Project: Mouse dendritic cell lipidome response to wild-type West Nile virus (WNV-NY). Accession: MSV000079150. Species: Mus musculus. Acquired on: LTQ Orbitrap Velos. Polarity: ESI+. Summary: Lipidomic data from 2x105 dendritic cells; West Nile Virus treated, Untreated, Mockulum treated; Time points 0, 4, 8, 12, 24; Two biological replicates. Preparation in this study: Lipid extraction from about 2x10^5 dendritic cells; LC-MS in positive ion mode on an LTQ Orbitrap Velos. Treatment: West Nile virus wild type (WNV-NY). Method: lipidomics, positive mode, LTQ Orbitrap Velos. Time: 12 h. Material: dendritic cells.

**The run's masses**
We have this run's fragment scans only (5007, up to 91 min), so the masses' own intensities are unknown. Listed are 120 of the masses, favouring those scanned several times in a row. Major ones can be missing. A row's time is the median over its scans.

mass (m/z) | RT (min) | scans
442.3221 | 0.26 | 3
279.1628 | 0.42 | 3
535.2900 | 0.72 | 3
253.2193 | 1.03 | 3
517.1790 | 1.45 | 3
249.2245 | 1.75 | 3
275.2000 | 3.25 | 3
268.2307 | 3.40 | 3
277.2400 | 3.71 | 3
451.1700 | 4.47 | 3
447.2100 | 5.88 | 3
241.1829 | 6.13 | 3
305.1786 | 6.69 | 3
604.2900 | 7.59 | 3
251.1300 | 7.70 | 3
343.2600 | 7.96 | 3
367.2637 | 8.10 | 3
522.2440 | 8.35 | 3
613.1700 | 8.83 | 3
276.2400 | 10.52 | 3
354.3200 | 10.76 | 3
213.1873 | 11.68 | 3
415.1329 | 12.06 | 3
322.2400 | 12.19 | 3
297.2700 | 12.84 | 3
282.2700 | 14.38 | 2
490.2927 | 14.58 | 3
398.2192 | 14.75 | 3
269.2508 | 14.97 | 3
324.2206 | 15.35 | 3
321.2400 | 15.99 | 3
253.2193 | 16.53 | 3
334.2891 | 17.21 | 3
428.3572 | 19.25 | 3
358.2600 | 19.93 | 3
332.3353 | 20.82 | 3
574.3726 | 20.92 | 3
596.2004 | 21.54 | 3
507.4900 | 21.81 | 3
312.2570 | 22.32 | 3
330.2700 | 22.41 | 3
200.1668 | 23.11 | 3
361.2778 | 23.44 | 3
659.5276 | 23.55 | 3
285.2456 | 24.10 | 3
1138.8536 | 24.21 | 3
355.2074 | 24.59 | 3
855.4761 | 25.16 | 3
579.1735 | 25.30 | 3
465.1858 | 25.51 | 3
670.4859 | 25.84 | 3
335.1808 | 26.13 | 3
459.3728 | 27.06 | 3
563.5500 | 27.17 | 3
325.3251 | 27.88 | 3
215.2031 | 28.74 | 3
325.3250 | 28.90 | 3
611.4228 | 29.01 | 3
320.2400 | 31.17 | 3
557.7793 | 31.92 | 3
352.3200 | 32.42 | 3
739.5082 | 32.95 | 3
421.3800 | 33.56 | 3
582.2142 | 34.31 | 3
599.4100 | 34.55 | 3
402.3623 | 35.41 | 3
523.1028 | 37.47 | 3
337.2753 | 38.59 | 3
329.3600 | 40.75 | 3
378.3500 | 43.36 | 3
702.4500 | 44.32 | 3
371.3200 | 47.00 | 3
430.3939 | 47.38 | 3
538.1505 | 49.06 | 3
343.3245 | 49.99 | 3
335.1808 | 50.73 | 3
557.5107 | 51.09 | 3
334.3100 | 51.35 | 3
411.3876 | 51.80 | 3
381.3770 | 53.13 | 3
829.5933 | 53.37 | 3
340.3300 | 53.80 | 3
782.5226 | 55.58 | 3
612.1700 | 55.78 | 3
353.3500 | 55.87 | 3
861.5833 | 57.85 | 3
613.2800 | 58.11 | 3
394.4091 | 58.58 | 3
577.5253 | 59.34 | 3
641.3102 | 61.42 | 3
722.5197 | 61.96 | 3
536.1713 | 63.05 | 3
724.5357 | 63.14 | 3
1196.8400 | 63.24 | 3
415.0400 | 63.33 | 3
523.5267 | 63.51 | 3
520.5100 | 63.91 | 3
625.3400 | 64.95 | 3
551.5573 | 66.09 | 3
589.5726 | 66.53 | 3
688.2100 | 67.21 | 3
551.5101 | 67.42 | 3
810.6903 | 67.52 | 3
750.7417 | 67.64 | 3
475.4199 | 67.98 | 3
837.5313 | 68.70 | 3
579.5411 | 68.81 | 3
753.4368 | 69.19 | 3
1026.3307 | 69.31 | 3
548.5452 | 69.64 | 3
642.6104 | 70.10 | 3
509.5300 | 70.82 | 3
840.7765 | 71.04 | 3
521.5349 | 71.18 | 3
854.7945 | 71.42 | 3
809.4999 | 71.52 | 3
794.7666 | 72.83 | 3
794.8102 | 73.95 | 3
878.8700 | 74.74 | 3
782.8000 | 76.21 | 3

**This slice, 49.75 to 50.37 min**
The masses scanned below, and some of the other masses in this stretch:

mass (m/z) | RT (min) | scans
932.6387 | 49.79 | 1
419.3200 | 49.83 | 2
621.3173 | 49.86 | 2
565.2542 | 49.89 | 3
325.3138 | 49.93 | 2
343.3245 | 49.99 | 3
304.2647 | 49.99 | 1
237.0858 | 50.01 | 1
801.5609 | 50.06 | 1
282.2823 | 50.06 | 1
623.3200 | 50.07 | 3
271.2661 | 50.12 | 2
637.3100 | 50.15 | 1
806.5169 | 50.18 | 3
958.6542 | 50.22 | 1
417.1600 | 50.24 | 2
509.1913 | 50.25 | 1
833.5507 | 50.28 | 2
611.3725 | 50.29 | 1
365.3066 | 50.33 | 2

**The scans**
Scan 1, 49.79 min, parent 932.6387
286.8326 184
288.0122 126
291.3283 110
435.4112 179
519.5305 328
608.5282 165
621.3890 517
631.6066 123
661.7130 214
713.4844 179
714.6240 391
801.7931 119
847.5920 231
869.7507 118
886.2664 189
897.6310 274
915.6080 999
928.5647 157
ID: Losses from the precursor: NH3 to 915.6080, C12H20O10 to 608.5282.

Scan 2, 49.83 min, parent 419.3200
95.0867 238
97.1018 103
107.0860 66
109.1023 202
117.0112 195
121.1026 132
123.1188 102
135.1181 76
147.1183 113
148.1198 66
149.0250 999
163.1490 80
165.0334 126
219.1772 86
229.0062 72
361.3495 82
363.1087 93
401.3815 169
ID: Likely formula C26H42O4 ([M+H]+, ion C26H43O4+). Estimated probability 0.80. Likely class: Benzene and substituted derivatives. This scan alone may not settle the call.
Peak assignments:
219.1772 = C15H23O+
163.1490 = C12H19+
149.0250 = C8H5O3+
147.1183 = C11H15+
135.1181 = C10H15+
123.1188 = C9H15+
121.1026 = C9H13+
109.1023 = C8H13+
107.0860 = C8H11+
97.1018 = C7H13+
95.0867 = C7H11+

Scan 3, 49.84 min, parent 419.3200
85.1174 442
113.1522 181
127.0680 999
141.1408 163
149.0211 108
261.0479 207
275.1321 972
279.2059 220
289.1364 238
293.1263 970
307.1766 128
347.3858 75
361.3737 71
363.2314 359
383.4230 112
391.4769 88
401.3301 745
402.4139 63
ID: Ion formula probably C26H43O4+. This scan alone may not settle the call. Much of the strong signal is not assigned to this ion.

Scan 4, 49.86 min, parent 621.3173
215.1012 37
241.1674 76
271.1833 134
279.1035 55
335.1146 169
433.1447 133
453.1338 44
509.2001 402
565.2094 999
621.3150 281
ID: Ion formula C33H51O7P2+; adduct and structure open. This scan alone may not settle the call. Much of the strong signal is not assigned to this ion.

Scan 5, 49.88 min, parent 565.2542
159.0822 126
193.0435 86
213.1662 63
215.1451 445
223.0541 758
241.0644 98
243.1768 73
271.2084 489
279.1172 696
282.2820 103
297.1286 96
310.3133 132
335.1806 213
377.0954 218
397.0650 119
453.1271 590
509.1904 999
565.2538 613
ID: Ion formula probably C29H43O7P2+. Estimated probability 0.58.
Peak assignments:
565.2538 = C29H43O7P2+ (precursor)
509.1904 = C25H35O7P2+
453.1271 = C21H27O7P2+
397.0650 = C17H19O7P2+
377.0954 = C15H23O7P2+
271.2084 = C19H27O+
243.1768 = C17H23O+
241.0644 = C11H14O4P+
215.1451 = C15H19O+
213.1662 = C16H21+
159.0822 = C11H11O+

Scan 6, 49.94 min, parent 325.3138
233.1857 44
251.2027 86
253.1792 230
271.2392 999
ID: Ion formula C21H41O2+; adduct and structure open. This scan alone may not settle the call. Much of the strong signal is not assigned to this ion.

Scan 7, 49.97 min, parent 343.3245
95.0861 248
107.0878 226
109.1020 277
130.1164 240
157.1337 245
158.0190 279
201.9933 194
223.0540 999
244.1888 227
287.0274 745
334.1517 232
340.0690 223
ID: Ion formula probably C21H43O3+. This scan alone may not settle the call.

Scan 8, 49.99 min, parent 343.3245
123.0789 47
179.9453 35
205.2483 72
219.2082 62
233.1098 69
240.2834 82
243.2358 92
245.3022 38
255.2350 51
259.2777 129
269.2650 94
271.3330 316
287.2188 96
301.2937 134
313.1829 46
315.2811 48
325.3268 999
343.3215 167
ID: Ion formula probably C21H43O3+. This scan alone may not settle the call. Much of the strong signal is not assigned to this ion.

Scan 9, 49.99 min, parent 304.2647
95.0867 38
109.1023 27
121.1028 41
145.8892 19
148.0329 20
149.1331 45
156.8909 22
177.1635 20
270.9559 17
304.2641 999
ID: Probably FA 18:1 amide, C18H35NO, as [M+Na]+. Another ion of the same compound would help confirm this. Estimated probability 0.88.
Peak assignments:
304.2641 = C18H35NNaO+ (precursor)
121.1028 = C9H13+
109.1023 = C8H13+
95.0867 = C7H11+

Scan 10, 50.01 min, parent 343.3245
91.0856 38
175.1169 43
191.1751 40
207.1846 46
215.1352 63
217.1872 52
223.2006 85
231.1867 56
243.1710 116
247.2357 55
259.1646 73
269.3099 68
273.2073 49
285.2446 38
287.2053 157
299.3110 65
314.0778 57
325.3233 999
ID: Ion formula probably C21H43O3+. This scan alone may not settle the call. Much of the strong signal is not assigned to this ion.

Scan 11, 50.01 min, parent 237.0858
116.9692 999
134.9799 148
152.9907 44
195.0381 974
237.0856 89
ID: Reads as calcium adduct ion (CaC8H21O3S+). Estimated probability 0.93.

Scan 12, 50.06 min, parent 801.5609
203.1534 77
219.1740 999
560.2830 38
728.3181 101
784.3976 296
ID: Ion formula probably C48H73N4O6+. Another ion of the same compound would help confirm this. Estimated probability 0.70.
Peak assignments:
219.1740 = C10H23N2O3+
203.1534 = C8H19N4O2+

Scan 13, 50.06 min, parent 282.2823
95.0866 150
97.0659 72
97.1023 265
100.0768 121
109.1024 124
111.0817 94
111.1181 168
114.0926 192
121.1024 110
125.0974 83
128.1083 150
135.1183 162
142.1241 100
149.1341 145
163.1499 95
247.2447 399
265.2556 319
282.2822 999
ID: Tentatively the lipid FA 18:1 amide (C18H35NO, [M+H]+). Estimated probability 0.53.
Peak assignments:
282.2822 = C18H36NO+ (precursor)
265.2556 = C18H33O+
247.2447 = C18H31+
149.1341 = C11H17+
142.1241 = C8H16NO+
135.1183 = C10H15+
128.1083 = C7H14NO+
125.0974 = C8H13O+
121.1024 = C9H13+
114.0926 = C6H12NO+
111.1181 = C8H15+
111.0817 = C7H11O+
109.1024 = C8H13+
100.0768 = C5H10NO+
97.1023 = C7H13+
97.0659 = C6H9O+
95.0866 = C7H11+

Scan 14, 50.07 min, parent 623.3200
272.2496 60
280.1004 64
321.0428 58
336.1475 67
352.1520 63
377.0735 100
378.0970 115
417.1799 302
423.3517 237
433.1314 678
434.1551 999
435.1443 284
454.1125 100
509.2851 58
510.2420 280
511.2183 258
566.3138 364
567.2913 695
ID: Ion formula probably C33H51O7P2+. What was isolated is the M+2 isotope of that ion.

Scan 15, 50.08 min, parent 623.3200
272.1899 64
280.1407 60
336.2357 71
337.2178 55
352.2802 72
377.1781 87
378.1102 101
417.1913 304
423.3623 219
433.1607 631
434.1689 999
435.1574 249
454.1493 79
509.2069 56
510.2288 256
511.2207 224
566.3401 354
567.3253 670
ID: Ion formula probably C33H51O7P2+. What was isolated is the M+2 isotope of that ion.

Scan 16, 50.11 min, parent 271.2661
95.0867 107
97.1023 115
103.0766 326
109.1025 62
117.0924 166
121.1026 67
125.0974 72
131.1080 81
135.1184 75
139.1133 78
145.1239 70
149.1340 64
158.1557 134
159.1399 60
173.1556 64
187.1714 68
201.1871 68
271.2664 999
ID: Likely formula C17H34O2 ([M+H]+, ion C17H35O2+). Estimated probability 0.98. Likely class: Fatty Acyls.
Peak assignments:
271.2664 = C17H35O2+ (precursor)
201.1871 = C12H25O2+
187.1714 = C11H23O2+
173.1556 = C10H21O2+
159.1399 = C9H19O2+
149.1340 = C11H17+
145.1239 = C8H17O2+
139.1133 = C9H15O+
135.1184 = C10H15+
131.1080 = C7H15O2+
125.0974 = C8H13O+
121.1026 = C9H13+
117.0924 = C6H13O2+
109.1025 = C8H13+
103.0766 = C5H11O2+
97.1023 = C7H13+
95.0867 = C7H11+

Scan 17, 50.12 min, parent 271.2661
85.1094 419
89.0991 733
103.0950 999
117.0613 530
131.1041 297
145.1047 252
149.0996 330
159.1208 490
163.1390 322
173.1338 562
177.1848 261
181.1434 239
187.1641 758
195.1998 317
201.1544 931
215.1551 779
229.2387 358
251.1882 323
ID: Ion formula C17H35O2+; adduct and structure open. This scan alone may not settle the call. Much of the strong signal is not assigned to this ion.

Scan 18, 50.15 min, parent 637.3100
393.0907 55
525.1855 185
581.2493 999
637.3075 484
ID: Losses from the precursor: C4H8 to 581.2493. Formula candidates: C29H49O15+, score 0.35.

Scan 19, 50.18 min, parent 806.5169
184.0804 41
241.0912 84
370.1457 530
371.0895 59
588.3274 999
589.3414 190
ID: Likely formula C48H69N3O6 ([M+Na]+, ion C48H69N3NaO6+). Estimated probability 0.75. Likely class: Benzene and substituted derivatives. This scan alone may not settle the call.
Peak assignments:
588.3274 = C36H43N3NaO3+

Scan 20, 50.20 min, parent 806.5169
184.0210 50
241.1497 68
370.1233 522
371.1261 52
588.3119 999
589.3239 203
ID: Likely formula C48H69N3O6 ([M+Na]+, ion C48H69N3NaO6+). Estimated probability 0.75. Likely class: Benzene and substituted derivatives. This scan alone may not settle the call.

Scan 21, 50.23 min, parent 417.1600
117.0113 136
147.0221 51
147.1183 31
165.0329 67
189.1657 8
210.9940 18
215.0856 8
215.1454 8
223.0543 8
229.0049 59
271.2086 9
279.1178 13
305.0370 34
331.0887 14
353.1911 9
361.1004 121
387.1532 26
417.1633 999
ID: [M+H]+ of C19H30O6P2; a weak lead is CC(C)(C)c1ccc(OP2OCC3(COP(O)OC3)CO2)c(C(C)(C)C)c1 or something close to it. Estimated probability 0.52.
Ranked candidates for C19H30O6P2 [M+H]+:
CC(C)(C)c1ccc(OP2OCC3(COP(O)OC3)CO2)c(C(C)(C)C)c1: 0.35
CC(C)(C)c1cccc(C(C)(C)C)c1OP1OCC2(COP(O)OC2)CO1 (in silico): 0.03
other: 0.62
Peak assignments:
417.1633 = C19H31O6P2+ (precursor)
387.1532 = C18H29O5P2+
361.1004 = C15H23O6P2+
331.0887 = C14H21O5P2+
305.0370 = C11H15O6P2+
215.1454 = C15H19O+
210.9940 = C5H9O5P2+
189.1657 = C14H21+
147.1183 = C11H15+
147.0221 = C5H8O3P+

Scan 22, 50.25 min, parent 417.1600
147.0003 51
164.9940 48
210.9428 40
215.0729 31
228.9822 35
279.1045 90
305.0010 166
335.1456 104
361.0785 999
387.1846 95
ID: Ion formula C19H31O6P2+; adduct and structure open. This scan alone may not settle the call. Much of the strong signal is not assigned to this ion.

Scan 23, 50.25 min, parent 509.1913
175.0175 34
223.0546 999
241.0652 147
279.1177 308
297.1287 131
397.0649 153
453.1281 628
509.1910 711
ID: Reads as metal adduct ion. Estimated probability 0.66.

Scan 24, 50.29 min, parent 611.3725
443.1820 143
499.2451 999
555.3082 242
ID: Ion formula probably C40H52O3P+. Estimated probability 0.66. Likely class: Benzene and substituted derivatives.
Ranked candidates for C40H51O3P [M+H]+:
CC(C)(C)c1ccc(OP(Oc2ccc(-c3ccccc3)cc2)Oc2ccc(C(C)(C)C)cc2C(C)(C)C)c(C(C)(C)C)c1 (in silico): 0.10
other: 0.90
Peak assignments:
555.3082 = C36H44O3P+
499.2451 = C32H36O3P+
443.1820 = C28H28O3P+

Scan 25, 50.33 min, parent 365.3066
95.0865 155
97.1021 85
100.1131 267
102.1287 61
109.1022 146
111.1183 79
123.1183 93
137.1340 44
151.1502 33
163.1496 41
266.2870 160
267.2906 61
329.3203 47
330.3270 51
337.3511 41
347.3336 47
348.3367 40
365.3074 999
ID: Fragments with one fitting formula: 111.1183 C8H15+, 102.1287 C6H16N+, 100.1131 C6H14N+, 97.1021 C7H13+.

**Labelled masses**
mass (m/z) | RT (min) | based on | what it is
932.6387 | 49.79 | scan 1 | not assigned
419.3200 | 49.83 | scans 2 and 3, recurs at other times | probably C26H42O4 [M+H]+ (perhaps background, or a peak's tail)
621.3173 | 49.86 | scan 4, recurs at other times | probably C33H51O7P2+ (the spectrum may be mixed) (perhaps background, or a peak's tail)
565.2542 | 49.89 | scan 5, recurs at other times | tentatively C29H43O7P2+ (perhaps background, or a peak's tail)
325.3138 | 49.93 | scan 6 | probably C21H41O2+ (the spectrum may be mixed)
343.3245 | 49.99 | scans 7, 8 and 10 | tentatively C21H43O3+
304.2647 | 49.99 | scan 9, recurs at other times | likely FA 18:1 amide, C18H35NO [M+Na]+, usually a lab contaminant (perhaps background, or a peak's tail)
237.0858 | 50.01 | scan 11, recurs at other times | probably a calcium adduct ion (perhaps background, or a peak's tail)
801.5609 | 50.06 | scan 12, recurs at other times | tentatively C48H73N4O6+ (perhaps background, or a peak's tail)
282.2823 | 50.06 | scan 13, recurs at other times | tentatively FA 18:1 amide, C18H35NO [M+H]+, usually a lab contaminant (perhaps background, or a peak's tail)
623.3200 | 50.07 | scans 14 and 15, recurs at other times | perhaps an isotope peak of C33H51O7P2+ (perhaps background, or a peak's tail)
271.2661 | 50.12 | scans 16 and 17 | probably C17H34O2 [M+H]+
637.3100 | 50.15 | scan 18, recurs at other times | not assigned (perhaps background, or a peak's tail)
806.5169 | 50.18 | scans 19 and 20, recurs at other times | probably C48H69N3O6 [M+Na]+ (perhaps background, or a peak's tail)
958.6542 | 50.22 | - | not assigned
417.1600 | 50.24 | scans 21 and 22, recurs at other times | tentatively CC(C)(C)c1ccc(OP2OCC3(COP(O)OC3)CO2)c(C(C)(C)C)c1 or an isomer, C19H30O6P2 [M+H]+, usually a lab contaminant (perhaps background, or a peak's tail)
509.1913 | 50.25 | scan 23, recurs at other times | probably a metal adduct ion (perhaps background, or a peak's tail)
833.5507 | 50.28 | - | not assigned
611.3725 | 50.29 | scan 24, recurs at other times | tentatively C40H52O3P+ (perhaps background, or a peak's tail)
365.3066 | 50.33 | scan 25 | not assigned